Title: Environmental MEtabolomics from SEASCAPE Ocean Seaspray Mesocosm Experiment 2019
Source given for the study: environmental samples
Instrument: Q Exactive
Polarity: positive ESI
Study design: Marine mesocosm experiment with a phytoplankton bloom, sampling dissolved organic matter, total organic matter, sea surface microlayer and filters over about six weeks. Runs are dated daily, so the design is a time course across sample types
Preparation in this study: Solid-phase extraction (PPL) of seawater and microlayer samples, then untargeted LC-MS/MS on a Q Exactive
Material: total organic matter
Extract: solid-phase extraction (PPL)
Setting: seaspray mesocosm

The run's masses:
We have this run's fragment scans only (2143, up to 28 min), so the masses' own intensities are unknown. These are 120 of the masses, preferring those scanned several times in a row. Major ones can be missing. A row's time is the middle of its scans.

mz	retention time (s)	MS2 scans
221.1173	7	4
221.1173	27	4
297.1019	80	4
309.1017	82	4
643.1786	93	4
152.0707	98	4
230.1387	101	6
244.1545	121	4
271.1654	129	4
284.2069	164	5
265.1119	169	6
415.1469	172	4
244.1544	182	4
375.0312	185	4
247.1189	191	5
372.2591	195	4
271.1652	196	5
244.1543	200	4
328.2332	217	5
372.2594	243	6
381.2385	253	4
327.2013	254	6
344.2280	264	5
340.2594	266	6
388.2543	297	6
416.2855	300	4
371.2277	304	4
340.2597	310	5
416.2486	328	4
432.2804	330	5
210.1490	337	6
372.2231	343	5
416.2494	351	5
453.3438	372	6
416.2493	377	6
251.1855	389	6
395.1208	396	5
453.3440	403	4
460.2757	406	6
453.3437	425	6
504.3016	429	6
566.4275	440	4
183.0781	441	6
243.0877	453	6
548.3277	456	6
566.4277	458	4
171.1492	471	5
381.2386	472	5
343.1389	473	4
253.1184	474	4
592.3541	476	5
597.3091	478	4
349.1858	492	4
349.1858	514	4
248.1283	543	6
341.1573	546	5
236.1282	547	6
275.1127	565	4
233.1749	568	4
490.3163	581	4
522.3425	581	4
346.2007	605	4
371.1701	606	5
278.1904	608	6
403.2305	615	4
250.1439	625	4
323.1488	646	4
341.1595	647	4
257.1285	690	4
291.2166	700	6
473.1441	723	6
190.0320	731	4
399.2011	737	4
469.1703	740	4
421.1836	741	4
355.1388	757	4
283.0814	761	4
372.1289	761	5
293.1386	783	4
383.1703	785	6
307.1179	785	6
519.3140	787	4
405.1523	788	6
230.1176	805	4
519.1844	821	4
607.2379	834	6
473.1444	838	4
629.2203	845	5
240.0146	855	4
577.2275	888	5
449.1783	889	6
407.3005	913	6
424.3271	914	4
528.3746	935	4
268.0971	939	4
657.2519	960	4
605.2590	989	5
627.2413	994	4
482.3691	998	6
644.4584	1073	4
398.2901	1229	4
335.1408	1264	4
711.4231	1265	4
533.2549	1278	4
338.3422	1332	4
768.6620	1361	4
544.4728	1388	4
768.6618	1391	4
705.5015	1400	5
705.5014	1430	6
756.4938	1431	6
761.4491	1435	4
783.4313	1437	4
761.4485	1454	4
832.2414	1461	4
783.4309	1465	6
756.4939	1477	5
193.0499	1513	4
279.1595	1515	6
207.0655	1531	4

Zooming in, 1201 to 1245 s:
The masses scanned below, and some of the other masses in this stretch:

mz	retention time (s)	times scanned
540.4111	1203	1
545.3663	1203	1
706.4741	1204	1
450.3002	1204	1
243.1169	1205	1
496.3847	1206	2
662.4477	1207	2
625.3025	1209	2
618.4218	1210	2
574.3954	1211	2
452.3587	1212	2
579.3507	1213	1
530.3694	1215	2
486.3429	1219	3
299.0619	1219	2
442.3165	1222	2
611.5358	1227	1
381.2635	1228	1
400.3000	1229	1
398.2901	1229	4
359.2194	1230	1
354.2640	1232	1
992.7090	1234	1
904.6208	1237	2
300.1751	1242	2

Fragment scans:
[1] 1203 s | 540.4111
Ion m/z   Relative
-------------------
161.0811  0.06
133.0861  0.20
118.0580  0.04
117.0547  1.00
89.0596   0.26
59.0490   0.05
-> Likely CCCCCCCCCCCCOCCOCCOCCOCCOCCOCCOCC(=O)OC or a close isomer (C27H54O9, [M+NH4]+). Class: Carboxylic acids and derivatives.
Fragment ions:
- 59.0490 C3H7O+
- 89.0596 C4H9O2+
- 117.0547 C5H9O3+
- 133.0861 C6H13O3+
- 161.0811 C7H13O4+

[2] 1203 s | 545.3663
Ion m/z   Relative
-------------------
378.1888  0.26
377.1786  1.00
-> Elutes with scan 1, and together they fit one molecule, C27H54O9, as [M+NH4]+ there and [M+Na]+ here. Likely CCCCCCCCCCCCOCCOCCOCCOCCOCCOCCOCC(=O)OC or a close isomer (C27H54O9, [M+Na]+). Class: Carboxylic acids and derivatives. Another ion of the same compound would help confirm this.
Fragment ions:
- 377.1786 C15H30NaO9+

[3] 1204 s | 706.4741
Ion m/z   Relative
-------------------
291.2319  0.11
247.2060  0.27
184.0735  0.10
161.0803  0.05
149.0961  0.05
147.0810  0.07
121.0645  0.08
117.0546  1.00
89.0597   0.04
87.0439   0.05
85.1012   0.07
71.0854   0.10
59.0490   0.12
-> [M+NH4]+ of C36H64O12; best candidate, uncertain: CCCCCCCCCc1ccc(OCCOCCOCCOCCOCCOCCOCCOCCOCCOCC(=O)OC)cc1. Class: Phenol ethers.
Ranked candidates for C36H64O12 [M+NH4]+:
- CCCCCCCCCc1ccc(OCCOCCOCCOCCOCCOCCOCCOCCOCCOCC(=O)OC)cc1 0.63
- CCCCCCCCCc1ccc(OCCOCCOCCOCCOCCOCCOCCOCCOCCOCCC(=O)O)cc1 0.06
- other 0.31
Fragment ions:
- 59.0490 C3H7O+
- 71.0854 C5H11+
- 85.1012 C6H13+
- 87.0439 C4H7O2+
- 89.0597 C4H9O2+
- 117.0546 C5H9O3+
- 121.0645 C8H9O+
- 147.0810 C10H11O+
- 149.0961 C10H13O+
- 161.0803 C7H13O4+
- 247.2060 C17H27O+
- 291.2319 C19H31O2+

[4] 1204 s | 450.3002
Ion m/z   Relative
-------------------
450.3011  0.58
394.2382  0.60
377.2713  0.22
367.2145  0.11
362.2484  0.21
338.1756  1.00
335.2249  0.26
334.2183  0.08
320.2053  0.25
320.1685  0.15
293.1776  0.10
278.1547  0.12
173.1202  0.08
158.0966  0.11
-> C29H40NO3+; most likely C29H39NO3 as [M+H]+. No structure assigned.
Fragment ions:
- 158.0966 C11H12N+
- 278.1547 C19H20NO+
- 335.2249 C23H29NO+•
- 338.1756 C21H24NO3+
- 362.2484 C25H32NO+ (loss of C4H8O2)
- 367.2145 C23H29NO3+•
- 377.2713 C26H35NO+•
- 394.2382 C25H32NO3+ (loss of C4H8)
- 450.3011 C29H40NO3+ precursor

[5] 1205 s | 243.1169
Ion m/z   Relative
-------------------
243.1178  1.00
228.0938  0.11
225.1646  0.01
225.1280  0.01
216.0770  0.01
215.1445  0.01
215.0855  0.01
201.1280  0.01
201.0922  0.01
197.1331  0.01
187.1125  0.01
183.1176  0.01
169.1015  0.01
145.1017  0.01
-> Composition C19H15+; not identified further.
Fragment ions:
- 215.0855 C17H11+ (loss of C2H4)
- 228.0938 C18H12+•
- 243.1178 C19H15+ precursor

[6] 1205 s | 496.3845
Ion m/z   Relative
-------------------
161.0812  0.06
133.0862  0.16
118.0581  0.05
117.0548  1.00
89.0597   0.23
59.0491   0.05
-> Likely CCCCCCCCCCCCOCCOCCOCCOCCOCCOCC(=O)OC or a close isomer (C25H50O8, [M+NH4]+). Class: Carboxylic acids and derivatives.
Fragment ions:
- 59.0491 C3H7O+
- 89.0597 C4H9O2+
- 117.0548 C5H9O3+
- 133.0862 C6H13O3+
- 161.0812 C7H13O4+

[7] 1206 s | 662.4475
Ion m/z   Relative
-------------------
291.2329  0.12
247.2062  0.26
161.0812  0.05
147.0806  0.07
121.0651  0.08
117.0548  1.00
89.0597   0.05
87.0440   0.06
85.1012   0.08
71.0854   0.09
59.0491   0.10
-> [M+NH4]+ of C34H60O11; a weak lead is CCCCCCCCCc1ccc(OCCOCCOCCOCCOCCOCCOCCOCCOCC(=O)OC)cc1 or something close to it.
Ranked candidates for C34H60O11 [M+NH4]+:
- CCCCCCCCCc1ccc(OCCOCCOCCOCCOCCOCCOCCOCCOCC(=O)OC)cc1 0.40
- CCCCCCCCCc1ccc(OCCOCCOCCOCCOCCOCCOCCOCCOCCC(=O)O)cc1 0.05
- CCC(C)(C)CC(C)(C)c1ccc(OCCOCCOCCOCCOCCOCCOCCOCCOCC(=O)OC)cc1 (in silico) 0.03
- other 0.52
Fragment ions:
- 59.0491 C3H7O+
- 71.0854 C5H11+
- 85.1012 C6H13+
- 87.0440 C4H7O2+
- 89.0597 C4H9O2+
- 117.0548 C5H9O3+
- 121.0651 C8H9O+
- 147.0806 C10H11O+
- 161.0812 C7H13O4+
- 247.2062 C17H27O+
- 291.2329 C19H31O2+

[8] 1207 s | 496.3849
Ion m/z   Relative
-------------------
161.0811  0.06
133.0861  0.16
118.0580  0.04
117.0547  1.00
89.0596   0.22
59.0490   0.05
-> Likely CCCCCCCCCCCCOCCOCCOCCOCCOCCOCC(=O)OC or a close isomer (C25H50O8, [M+NH4]+). Class: Carboxylic acids and derivatives.
Fragment ions:
- 59.0490 C3H7O+
- 89.0596 C4H9O2+
- 117.0547 C5H9O3+
- 133.0861 C6H13O3+
- 161.0811 C7H13O4+

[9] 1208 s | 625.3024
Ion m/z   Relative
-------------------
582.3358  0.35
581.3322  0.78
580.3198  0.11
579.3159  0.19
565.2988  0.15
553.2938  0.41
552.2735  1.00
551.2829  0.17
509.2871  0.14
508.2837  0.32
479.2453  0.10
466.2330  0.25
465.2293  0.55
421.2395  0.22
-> C36H41N4O6+; most likely C36H40N4O6 as [M+H]+. No structure assigned. Class: Tetrapyrroles and derivatives.
Ranked candidates for C36H40N4O6 [M+H]+:
- C=CC1=C(C)C2=NC1=CC1=NC(=CC3=C(C)C(=C(O)O)C(=N3)C(CC(=O)OCC)=C3NC(=C2)C(C)C3CCC(=O)O)C(CC)=C1C 0.08
- CCC1=C(C)C2=CC3=C(C=CO)C(C)(O)C(=CC4=NC(=CC5=NC(=CC1=N2)C(C)=C5CCC(=O)OC)C(CCC(=O)OC)=C4C)N3 0.06
- other 0.86
Fragment ions:
- 421.2395 C28H29N4+
- 465.2293 C29H29N4O2+
- 479.2453 C30H31N4O2+
- 552.2735 C35H38NO5+ (loss of CH3N3O)

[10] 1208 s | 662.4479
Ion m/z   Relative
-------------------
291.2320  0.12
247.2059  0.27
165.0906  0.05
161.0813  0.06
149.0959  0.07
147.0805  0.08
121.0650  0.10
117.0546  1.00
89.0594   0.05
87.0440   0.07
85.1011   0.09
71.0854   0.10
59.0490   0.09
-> [M+NH4]+ of C34H60O11; a weak lead is CCCCCCCCCc1ccc(OCCOCCOCCOCCOCCOCCOCCOCCOCC(=O)OC)cc1 or something close to it.
Ranked candidates for C34H60O11 [M+NH4]+:
- CCCCCCCCCc1ccc(OCCOCCOCCOCCOCCOCCOCCOCCOCC(=O)OC)cc1 0.40
- CCCCCCCCCc1ccc(OCCOCCOCCOCCOCCOCCOCCOCCOCCC(=O)O)cc1 0.05
- CCC(C)(C)CC(C)(C)c1ccc(OCCOCCOCCOCCOCCOCCOCCOCCOCC(=O)OC)cc1 (in silico) 0.03
- other 0.52
Fragment ions:
- 59.0490 C3H7O+
- 71.0854 C5H11+
- 85.1011 C6H13+
- 87.0440 C4H7O2+
- 89.0594 C4H9O2+
- 117.0546 C5H9O3+
- 121.0650 C8H9O+
- 147.0805 C10H11O+
- 149.0959 C10H13O+
- 161.0813 C7H13O4+
- 165.0906 C10H13O2+
- 247.2059 C17H27O+
- 291.2320 C19H31O2+

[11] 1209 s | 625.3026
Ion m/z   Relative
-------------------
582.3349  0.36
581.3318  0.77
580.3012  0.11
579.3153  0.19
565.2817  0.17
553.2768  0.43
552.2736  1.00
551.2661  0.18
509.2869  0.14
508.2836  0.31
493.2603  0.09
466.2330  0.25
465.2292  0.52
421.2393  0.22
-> C36H41N4O6+; most likely C36H40N4O6 as [M+H]+. No structure assigned. Class: Tetrapyrroles and derivatives.
Ranked candidates for C36H40N4O6 [M+H]+:
- C=CC1=C(C)C2=NC1=CC1=NC(=CC3=C(C)C(=C(O)O)C(=N3)C(CC(=O)OCC)=C3NC(=C2)C(C)C3CCC(=O)O)C(CC)=C1C 0.08
- CCC1=C(C)C2=CC3=C(C=CO)C(C)(O)C(=CC4=NC(=CC5=NC(=CC1=N2)C(C)=C5CCC(=O)OC)C(CCC(=O)OC)=C4C)N3 0.06
- other 0.86
Fragment ions:
- 421.2393 C28H29N4+
- 465.2292 C29H29N4O2+
- 493.2603 C31H33N4O2+
- 551.2661 C33H35N4O4+ (loss of C3H6O2)
- 552.2736 C35H38NO5+ (loss of CH3N3O)
- 565.2817 C34H37N4O4+ (loss of C2H4O2)

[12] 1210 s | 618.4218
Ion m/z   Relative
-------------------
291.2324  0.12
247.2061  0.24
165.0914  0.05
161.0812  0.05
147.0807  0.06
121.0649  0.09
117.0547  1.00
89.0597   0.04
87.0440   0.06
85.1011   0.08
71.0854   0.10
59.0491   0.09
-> [M+NH4]+ of C32H56O10; a weak lead is CCCCCCCCCc1ccc(OCCOCCOCCOCCOCCOCCOCCOCC(=O)OC)cc1 or something close to it. Class: Phenol ethers.
Ranked candidates for C32H56O10 [M+NH4]+:
- CCCCCCCCCc1ccc(OCCOCCOCCOCCOCCOCCOCCOCC(=O)OC)cc1 0.35
- CCCCCCCCCc1ccc(OCCOCCOCCOCCOCCOCCOCCOCCC(=O)O)cc1 0.07
- other 0.58
Fragment ions:
- 59.0491 C3H7O+
- 71.0854 C5H11+
- 85.1011 C6H13+
- 87.0440 C4H7O2+
- 89.0597 C4H9O2+
- 117.0547 C5H9O3+
- 121.0649 C8H9O+
- 147.0807 C10H11O+
- 161.0812 C7H13O4+
- 165.0914 C10H13O2+
- 247.2061 C17H27O+
- 291.2324 C19H31O2+

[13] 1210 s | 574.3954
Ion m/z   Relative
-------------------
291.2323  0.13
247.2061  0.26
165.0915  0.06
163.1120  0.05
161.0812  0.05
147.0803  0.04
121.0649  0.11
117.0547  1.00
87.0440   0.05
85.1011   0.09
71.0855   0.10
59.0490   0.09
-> [M+NH4]+ of C30H52O9; a weak lead is CCCCCCCCCc1ccc(OCCOCCOCCOCCOCCOCCOCC(=O)OC)cc1 or something close to it. Class: Phenol ethers.
Ranked candidates for C30H52O9 [M+NH4]+:
- CCCCCCCCCc1ccc(OCCOCCOCCOCCOCCOCCOCC(=O)OC)cc1 0.41
- CCCCCCCCCc1ccc(OCCOCCOCCOCCOCCOCCOCCC(=O)O)cc1 0.19
- other 0.40
Fragment ions:
- 59.0490 C3H7O+
- 71.0855 C5H11+
- 85.1011 C6H13+
- 87.0440 C4H7O2+
- 117.0547 C5H9O3+
- 121.0649 C8H9O+
- 147.0803 C10H11O+
- 161.0812 C7H13O4+
- 163.1120 C11H15O+
- 165.0915 C10H13O2+
- 247.2061 C17H27O+
- 291.2323 C19H31O2+

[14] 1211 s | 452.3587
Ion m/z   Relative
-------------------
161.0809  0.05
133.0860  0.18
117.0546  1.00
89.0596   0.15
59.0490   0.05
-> [M+NH4]+ of C23H46O7; a weak lead is CCCCCCCCCCCCOCCOCCOCCOCCOCC(=O)OC or something close to it. Class: Carboxylic acids and derivatives.
Fragment ions:
- 59.0490 C3H7O+
- 89.0596 C4H9O2+
- 117.0546 C5H9O3+
- 133.0860 C6H13O3+
- 161.0809 C7H13O4+

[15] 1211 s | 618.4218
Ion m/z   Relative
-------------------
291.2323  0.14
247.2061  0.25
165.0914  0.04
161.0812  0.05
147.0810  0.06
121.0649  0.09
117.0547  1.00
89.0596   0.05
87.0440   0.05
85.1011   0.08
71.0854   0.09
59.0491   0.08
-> [M+NH4]+ of C32H56O10; a weak lead is CCCCCCCCCc1ccc(OCCOCCOCCOCCOCCOCCOCCOCC(=O)OC)cc1 or something close to it. Class: Phenol ethers.
Ranked candidates for C32H56O10 [M+NH4]+:
- CCCCCCCCCc1ccc(OCCOCCOCCOCCOCCOCCOCCOCC(=O)OC)cc1 0.35
- CCCCCCCCCc1ccc(OCCOCCOCCOCCOCCOCCOCCOCCC(=O)O)cc1 0.07
- other 0.58
Fragment ions:
- 59.0491 C3H7O+
- 71.0854 C5H11+
- 85.1011 C6H13+
- 87.0440 C4H7O2+
- 89.0596 C4H9O2+
- 117.0547 C5H9O3+
- 121.0649 C8H9O+
- 147.0810 C10H11O+
- 161.0812 C7H13O4+
- 165.0914 C10H13O2+
- 247.2061 C17H27O+
- 291.2323 C19H31O2+

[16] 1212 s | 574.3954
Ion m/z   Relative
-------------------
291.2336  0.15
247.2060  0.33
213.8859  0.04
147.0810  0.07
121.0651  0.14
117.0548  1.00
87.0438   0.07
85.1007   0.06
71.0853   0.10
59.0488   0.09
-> [M+NH4]+ of C30H52O9; a weak lead is CCCCCCCCCc1ccc(OCCOCCOCCOCCOCCOCCOCC(=O)OC)cc1 or something close to it. Class: Phenol ethers.
Ranked candidates for C30H52O9 [M+NH4]+:
- CCCCCCCCCc1ccc(OCCOCCOCCOCCOCCOCCOCC(=O)OC)cc1 0.41
- CCCCCCCCCc1ccc(OCCOCCOCCOCCOCCOCCOCCC(=O)O)cc1 0.19
- other 0.40
Fragment ions:
- 59.0488 C3H7O+
- 71.0853 C5H11+
- 85.1007 C6H13+
- 87.0438 C4H7O2+
- 117.0548 C5H9O3+
- 121.0651 C8H9O+
- 147.0810 C10H11O+
- 247.2060 C17H27O+

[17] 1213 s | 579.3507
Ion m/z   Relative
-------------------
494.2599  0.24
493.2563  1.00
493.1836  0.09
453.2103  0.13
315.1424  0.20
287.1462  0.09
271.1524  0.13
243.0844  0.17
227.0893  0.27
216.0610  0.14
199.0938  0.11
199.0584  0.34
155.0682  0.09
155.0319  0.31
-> Comes out with scan 13, and the two masses fit one molecule, C30H52O9, as [M+NH4]+ there and [M+Na]+ here. So this ion is probably C30H52NaO9+.
Fragment ions:
- 155.0319 C5H8NaO4+
- 155.0682 C6H12NaO3+
- 199.0584 C7H12NaO5+
- 199.0938 C8H16NaO4+
- 227.0893 C9H16NaO5+
- 243.0844 C9H16NaO6+
- 271.1524 C12H24NaO5+
- 287.1462 C12H24NaO6+
- 315.1424 C13H24NaO7+
- 453.2103 C21H34NaO9+

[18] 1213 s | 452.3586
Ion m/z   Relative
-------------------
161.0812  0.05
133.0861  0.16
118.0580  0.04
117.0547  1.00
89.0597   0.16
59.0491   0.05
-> [M+NH4]+ of C23H46O7; a weak lead is CCCCCCCCCCCCOCCOCCOCCOCCOCC(=O)OC or something close to it. Class: Carboxylic acids and derivatives.
Fragment ions:
- 59.0491 C3H7O+
- 89.0597 C4H9O2+
- 117.0547 C5H9O3+
- 133.0861 C6H13O3+
- 161.0812 C7H13O4+

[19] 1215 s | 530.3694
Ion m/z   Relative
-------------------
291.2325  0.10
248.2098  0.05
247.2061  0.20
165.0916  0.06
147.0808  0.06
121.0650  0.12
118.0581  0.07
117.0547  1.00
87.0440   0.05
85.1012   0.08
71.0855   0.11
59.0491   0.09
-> [M+NH4]+ of C28H48O8; a weak lead is CCCCCCCCCc1ccc(OCCOCCOCCOCCOCCOCC(=O)OC)cc1 or something close to it.
Ranked candidates for C28H48O8 [M+NH4]+:
- CCCCCCCCCc1ccc(OCCOCCOCCOCCOCCOCC(=O)OC)cc1 0.27
- CCCCCCC(C)(C)c1ccc(OCCOCCOCCOCCOCCOCC(=O)OC)cc1 (in silico) 0.09
- other 0.64
Fragment ions:
- 59.0491 C3H7O+
- 71.0855 C5H11+
- 85.1012 C6H13+
- 87.0440 C4H7O2+
- 117.0547 C5H9O3+
- 121.0650 C8H9O+
- 147.0808 C10H11O+
- 165.0916 C10H13O2+
- 247.2061 C17H27O+
- 291.2325 C19H31O2+

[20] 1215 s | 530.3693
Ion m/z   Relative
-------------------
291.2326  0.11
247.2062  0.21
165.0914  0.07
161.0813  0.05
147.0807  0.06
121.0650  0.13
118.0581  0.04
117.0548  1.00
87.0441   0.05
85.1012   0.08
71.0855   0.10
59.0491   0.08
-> [M+NH4]+ of C28H48O8; a weak lead is CCCCCCCCCc1ccc(OCCOCCOCCOCCOCCOCC(=O)OC)cc1 or something close to it.
Ranked candidates for C28H48O8 [M+NH4]+:
- CCCCCCCCCc1ccc(OCCOCCOCCOCCOCCOCC(=O)OC)cc1 0.27
- CCCCCCC(C)(C)c1ccc(OCCOCCOCCOCCOCCOCC(=O)OC)cc1 (in silico) 0.09
- other 0.64
Fragment ions:
- 59.0491 C3H7O+
- 71.0855 C5H11+
- 85.1012 C6H13+
- 87.0441 C4H7O2+
- 117.0548 C5H9O3+
- 121.0650 C8H9O+
- 147.0807 C10H11O+
- 161.0813 C7H13O4+
- 165.0914 C10H13O2+
- 247.2062 C17H27O+
- 291.2326 C19H31O2+

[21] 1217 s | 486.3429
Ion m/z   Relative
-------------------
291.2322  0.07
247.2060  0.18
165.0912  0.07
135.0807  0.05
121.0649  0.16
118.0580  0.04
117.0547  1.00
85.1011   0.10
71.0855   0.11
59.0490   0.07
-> [M+NH4]+ of C26H44O7; a weak lead is CCCCCCCCCc1ccc(OCCOCCOCCOCCOCC(=O)OC)cc1 or something close to it.
Ranked candidates for C26H44O7 [M+NH4]+:
- CCCCCCCCCc1ccc(OCCOCCOCCOCCOCC(=O)OC)cc1 0.27
- other 0.73
Fragment ions:
- 59.0490 C3H7O+
- 71.0855 C5H11+
- 85.1011 C6H13+
- 117.0547 C5H9O3+
- 121.0649 C8H9O+
- 135.0807 C9H11O+
- 165.0912 C10H13O2+
- 247.2060 C17H27O+
- 291.2322 C19H31O2+

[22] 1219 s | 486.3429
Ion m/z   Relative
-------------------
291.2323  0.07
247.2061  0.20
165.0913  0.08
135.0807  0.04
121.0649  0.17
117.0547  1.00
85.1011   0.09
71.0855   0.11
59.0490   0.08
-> [M+NH4]+ of C26H44O7; a weak lead is CCCCCCCCCc1ccc(OCCOCCOCCOCCOCC(=O)OC)cc1 or something close to it.
Ranked candidates for C26H44O7 [M+NH4]+:
- CCCCCCCCCc1ccc(OCCOCCOCCOCCOCC(=O)OC)cc1 0.27
- other 0.73
Fragment ions:
- 59.0490 C3H7O+
- 71.0855 C5H11+
- 85.1011 C6H13+
- 117.0547 C5H9O3+
- 121.0649 C8H9O+
- 135.0807 C9H11O+
- 165.0913 C10H13O2+
- 247.2061 C17H27O+
- 291.2323 C19H31O2+

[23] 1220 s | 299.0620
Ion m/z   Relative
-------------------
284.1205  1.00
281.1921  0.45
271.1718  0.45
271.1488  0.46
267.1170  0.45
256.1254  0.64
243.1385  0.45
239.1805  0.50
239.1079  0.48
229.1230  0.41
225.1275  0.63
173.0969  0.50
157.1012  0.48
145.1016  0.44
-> No confident formula. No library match.

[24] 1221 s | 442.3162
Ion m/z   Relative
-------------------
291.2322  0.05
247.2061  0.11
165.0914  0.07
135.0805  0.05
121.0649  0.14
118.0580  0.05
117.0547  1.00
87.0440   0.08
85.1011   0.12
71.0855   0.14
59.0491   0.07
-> [M+NH4]+ of C24H40O6; a weak lead is CCCCCCCCCc1ccc(OCCOCCOCCOCC(=O)OC)cc1 or something close to it. Class: Phenol ethers.
Ranked candidates for C24H40O6 [M+NH4]+:
- CCCCCCCCCc1ccc(OCCOCCOCCOCC(=O)OC)cc1 0.43
- CCCCCCC(C)(C)c1ccc(OCCOCCOCCOCC(=O)OC)cc1 (in silico) 0.04
- other 0.53
Fragment ions:
- 59.0491 C3H7O+
- 71.0855 C5H11+
- 85.1011 C6H13+
- 87.0440 C4H7O2+
- 117.0547 C5H9O3+
- 121.0649 C8H9O+
- 135.0805 C9H11O+
- 165.0914 C10H13O2+
- 247.2061 C17H27O+
- 291.2322 C19H31O2+

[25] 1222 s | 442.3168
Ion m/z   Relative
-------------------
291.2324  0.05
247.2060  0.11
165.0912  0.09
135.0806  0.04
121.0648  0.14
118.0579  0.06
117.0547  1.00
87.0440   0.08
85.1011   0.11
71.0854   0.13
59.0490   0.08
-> [M+NH4]+ of C24H40O6; a weak lead is CCCCCCCCCc1ccc(OCCOCCOCCOCC(=O)OC)cc1 or something close to it. Class: Phenol ethers.
Ranked candidates for C24H40O6 [M+NH4]+:
- CCCCCCCCCc1ccc(OCCOCCOCCOCC(=O)OC)cc1 0.43
- CCCCCCC(C)(C)c1ccc(OCCOCCOCCOCC(=O)OC)cc1 (in silico) 0.04
- other 0.53
Fragment ions:
- 59.0490 C3H7O+
- 71.0854 C5H11+
- 85.1011 C6H13+
- 87.0440 C4H7O2+
- 117.0547 C5H9O3+
- 121.0648 C8H9O+
- 135.0806 C9H11O+
- 165.0912 C10H13O2+
- 247.2060 C17H27O+
- 291.2324 C19H31O2+

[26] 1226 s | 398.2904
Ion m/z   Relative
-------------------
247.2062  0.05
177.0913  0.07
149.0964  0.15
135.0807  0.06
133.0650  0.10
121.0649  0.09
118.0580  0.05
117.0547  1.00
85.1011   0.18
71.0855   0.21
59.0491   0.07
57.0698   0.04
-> [M+NH4]+ of C22H36O5; a weak lead is methyl 2-[2-[2-(4-nonylphenoxy)ethoxy]ethoxy]acetate, CCCCCCCCCc1ccc(OCCOCCOCC(=O)OC)cc1 or something close to it.
Fragment ions:
- 57.0698 C4H9+
- 59.0491 C3H7O+
- 71.0855 C5H11+
- 85.1011 C6H13+
- 117.0547 C5H9O3+
- 121.0649 C8H9O+
- 133.0650 C9H9O+
- 135.0807 C9H11O+
- 149.0964 C10H13O+
- 177.0913 C11H13O2+
- 247.2062 C17H27O+

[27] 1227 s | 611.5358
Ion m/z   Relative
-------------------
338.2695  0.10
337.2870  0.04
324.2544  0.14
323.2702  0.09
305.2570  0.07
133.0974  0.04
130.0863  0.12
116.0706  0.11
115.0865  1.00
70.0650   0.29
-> C36H71N2O5+; most likely C36H70N2O5 as [M+H]+. No structure assigned. Class: Carboxylic acids and derivatives.
Ranked candidates for C36H70N2O5 [M+H]+:
- CCCCCCCCCCCCCCCC(=O)OC(CCCCCCC)CCCCCCC(=O)NC(CCCN)C(=O)O 0.09
- CCCCCCCCCCCCCCCC(=O)OC(CCCCCCCCCCCC)CC(=O)NC(CCCN)C(=O)O (in silico) 0.06
- other 0.85
Fragment ions:
- 70.0650 C4H8N+
- 115.0865 C5H11N2O+
- 116.0706 C5H10NO2+
- 130.0863 C6H12NO2+
- 133.0974 C5H13N2O2+
- 323.2702 C19H35N2O2+
- 324.2544 C19H34NO3+
- 338.2695 C20H36NO3+

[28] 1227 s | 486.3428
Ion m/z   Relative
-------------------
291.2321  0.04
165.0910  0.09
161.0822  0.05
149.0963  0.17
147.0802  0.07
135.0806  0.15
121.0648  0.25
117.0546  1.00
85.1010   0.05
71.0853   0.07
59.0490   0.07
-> [M+NH4]+ of C26H44O7; a weak lead is CCCCCCCCCc1ccc(OCCOCCOCCOCCOCC(=O)OC)cc1 or something close to it.
Fragment ions:
- 59.0490 C3H7O+
- 71.0853 C5H11+
- 85.1010 C6H13+
- 117.0546 C5H9O3+
- 121.0648 C8H9O+
- 135.0806 C9H11O+
- 147.0802 C10H11O+
- 149.0963 C10H13O+
- 165.0910 C10H13O2+
- 291.2321 C19H31O2+

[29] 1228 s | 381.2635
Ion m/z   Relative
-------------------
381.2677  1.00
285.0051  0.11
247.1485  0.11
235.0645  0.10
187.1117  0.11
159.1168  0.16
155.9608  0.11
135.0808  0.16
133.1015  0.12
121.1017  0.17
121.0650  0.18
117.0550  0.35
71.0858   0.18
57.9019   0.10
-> Best ion formula, uncertain: C22H37O5+.
Fragment ions:
- 71.0858 C5H11+
- 117.0550 C5H9O3+
- 121.0650 C8H9O+
- 121.1017 C9H13+
- 133.1015 C10H13+
- 135.0808 C9H11O+
- 159.1168 C12H15+
- 187.1117 C13H15O+
- 381.2677 C22H37O5+ precursor

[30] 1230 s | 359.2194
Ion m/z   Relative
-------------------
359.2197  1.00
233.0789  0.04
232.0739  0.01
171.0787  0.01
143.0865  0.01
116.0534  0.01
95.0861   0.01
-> C20H32NaO4+; most likely C20H32O4 as [M+Na]+. No structure assigned.
Fragment ions:
- 95.0861 C7H11+
- 143.0865 C11H11+
- 171.0787 C10H12NaO+
- 233.0789 C11H14NaO4+
- 359.2197 C20H32NaO4+ precursor

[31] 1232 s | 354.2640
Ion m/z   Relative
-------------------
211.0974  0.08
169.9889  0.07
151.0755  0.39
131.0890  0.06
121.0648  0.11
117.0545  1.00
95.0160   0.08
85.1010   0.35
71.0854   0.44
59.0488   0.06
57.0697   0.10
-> Appears at about the same time as scan 30, and the two masses fit one molecule, C20H32O4, as [M+Na]+ there and [M+NH4]+ here. The ion is then C20H36NO4+.
Fragment ions:
- 57.0697 C4H9+
- 59.0488 C3H7O+
- 71.0854 C5H11+
- 85.1010 C6H13+
- 117.0545 C5H9O3+
- 121.0648 C8H9O+
- 151.0755 C9H11O2+
- 211.0974 C11H15O4+

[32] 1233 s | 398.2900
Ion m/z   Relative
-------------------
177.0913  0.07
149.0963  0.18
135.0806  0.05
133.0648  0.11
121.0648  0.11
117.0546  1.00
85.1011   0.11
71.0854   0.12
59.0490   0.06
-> Composition C22H40NO5+; not identified further. Class: Phenol ethers.
Fragment ions:
- 59.0490 C3H7O+
- 71.0854 C5H11+
- 85.1011 C6H13+
- 117.0546 C5H9O3+
- 121.0648 C8H9O+
- 133.0648 C9H9O+
- 135.0806 C9H11O+
- 149.0963 C10H13O+
- 177.0913 C11H13O2+

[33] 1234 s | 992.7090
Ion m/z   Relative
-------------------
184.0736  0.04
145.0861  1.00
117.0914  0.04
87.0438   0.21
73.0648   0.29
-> Fragments with one fitting formula: 145.0861 C7H13O3+, 87.0438 C4H7O2+, 73.0648 C4H9O+. No confident formula. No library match.

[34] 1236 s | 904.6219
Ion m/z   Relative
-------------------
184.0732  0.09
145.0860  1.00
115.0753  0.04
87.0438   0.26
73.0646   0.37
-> Fragments with one fitting formula: 145.0860 C7H13O3+, 87.0438 C4H7O2+, 73.0646 C4H9O+. No confident formula. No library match.

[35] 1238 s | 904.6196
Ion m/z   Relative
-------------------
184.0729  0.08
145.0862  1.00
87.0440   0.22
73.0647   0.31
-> Fragments with one fitting formula: 145.0862 C7H13O3+, 87.0440 C4H7O2+, 73.0647 C4H9O+. No confident formula. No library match.

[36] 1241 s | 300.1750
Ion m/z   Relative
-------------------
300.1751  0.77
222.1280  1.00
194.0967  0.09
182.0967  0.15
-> C22H22N+; most likely C22H21N as [M+H]+. No structure assigned.
Fragment ions:
- 182.0967 C13H12N+
- 194.0967 C14H12N+
- 222.1280 C16H16N+ (loss of C6H6)
- 300.1751 C22H22N+ precursor

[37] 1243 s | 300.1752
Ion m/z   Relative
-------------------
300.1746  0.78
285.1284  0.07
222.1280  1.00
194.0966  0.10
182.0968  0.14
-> Precursor loses C6H6 to 222.1280. Tentative formulas, best first: C22H22N+, score 0.75. Assuming C22H22N+: fragment formulas: 222.1280 C16H16N+, 194.0966 C14H12N+, 182.0968 C13H12N+. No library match.

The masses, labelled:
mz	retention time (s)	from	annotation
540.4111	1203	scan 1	likely CCCCCCCCCCCCOCCOCCOCCOCCOCCOCCOCC(=O)OC or an isomer, C27H54O9 [M+NH4]+, usually a lab contaminant
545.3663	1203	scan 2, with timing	probably [M+Na]+ of the molecule that gives 540.4111 (likely CCCCCCCCCCCCOCCOCCOCCOCCOCCOCCOCC(=O)OC or an isomer), usually a lab contaminant
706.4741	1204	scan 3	tentatively CCCCCCCCCc1ccc(OCCOCCOCCOCCOCCOCCOCCOCCOCCOCC(=O)OC)cc1, C36H64O12 [M+NH4]+, usually a lab contaminant
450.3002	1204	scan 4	probably C29H39NO3 [M+H]+
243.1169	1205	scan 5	C19H15+
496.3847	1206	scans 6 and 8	likely CCCCCCCCCCCCOCCOCCOCCOCCOCCOCC(=O)OC or an isomer, C25H50O8 [M+NH4]+, usually a lab contaminant
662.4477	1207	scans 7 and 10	tentatively CCCCCCCCCc1ccc(OCCOCCOCCOCCOCCOCCOCCOCCOCC(=O)OC)cc1 or an isomer, C34H60O11 [M+NH4]+, usually a lab contaminant
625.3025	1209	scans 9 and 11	probably C36H40N4O6 [M+H]+
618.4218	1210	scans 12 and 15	tentatively CCCCCCCCCc1ccc(OCCOCCOCCOCCOCCOCCOCCOCC(=O)OC)cc1 or an isomer, C32H56O10 [M+NH4]+, usually a lab contaminant
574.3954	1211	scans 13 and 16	tentatively CCCCCCCCCc1ccc(OCCOCCOCCOCCOCCOCCOCC(=O)OC)cc1 or an isomer, C30H52O9 [M+NH4]+, usually a lab contaminant
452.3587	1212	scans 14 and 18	tentatively CCCCCCCCCCCCOCCOCCOCCOCCOCC(=O)OC or an isomer, C23H46O7 [M+NH4]+, usually a lab contaminant
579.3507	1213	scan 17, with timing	probably [M+Na]+ of the molecule that gives 574.3954 (C30H52O9), usually a lab contaminant
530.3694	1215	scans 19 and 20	tentatively CCCCCCCCCc1ccc(OCCOCCOCCOCCOCCOCC(=O)OC)cc1 or an isomer, C28H48O8 [M+NH4]+, usually a lab contaminant
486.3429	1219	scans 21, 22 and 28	tentatively CCCCCCCCCc1ccc(OCCOCCOCCOCCOCC(=O)OC)cc1 or an isomer, C26H44O7 [M+NH4]+, usually a lab contaminant
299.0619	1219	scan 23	unassigned
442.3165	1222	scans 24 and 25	tentatively CCCCCCCCCc1ccc(OCCOCCOCCOCC(=O)OC)cc1 or an isomer, C24H40O6 [M+NH4]+, usually a lab contaminant
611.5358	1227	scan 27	probably C36H70N2O5 [M+H]+
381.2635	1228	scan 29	tentatively C22H37O5+
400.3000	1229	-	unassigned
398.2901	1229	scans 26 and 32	tentatively methyl 2-[2-[2-(4-nonylphenoxy)ethoxy]ethoxy]acetate or an isomer, C22H36O5 [M+NH4]+, usually a lab contaminant
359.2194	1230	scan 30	probably C20H32O4 [M+Na]+
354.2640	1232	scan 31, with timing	probably [M+NH4]+ of the molecule that gives 359.2194 (C20H32O4)
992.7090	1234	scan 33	unassigned
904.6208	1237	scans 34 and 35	unassigned
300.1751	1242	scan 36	probably C22H21N [M+H]+

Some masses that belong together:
- At 1203 s, 2 masses probably come from one molecule, likely CCCCCCCCCCCCOCCOCCOCCOCCOCCOCCOCC(=O)OC or an isomer (C27H54O9), usually a lab contaminant: 540.4111 [M+NH4]+ and 545.3663 [M+Na]+.
- At 1211 s, 2 masses probably come from one molecule, tentatively CCCCCCCCCc1ccc(OCCOCCOCCOCCOCCOCCOCC(=O)OC)cc1 or an isomer (C30H52O9), usually a lab contaminant: 574.3954 [M+NH4]+ and 579.3507 [M+Na]+.
- At 1230 s, 2 masses probably come from one molecule, C20H32O4: 359.2194 [M+Na]+ and 354.2640 [M+NH4]+.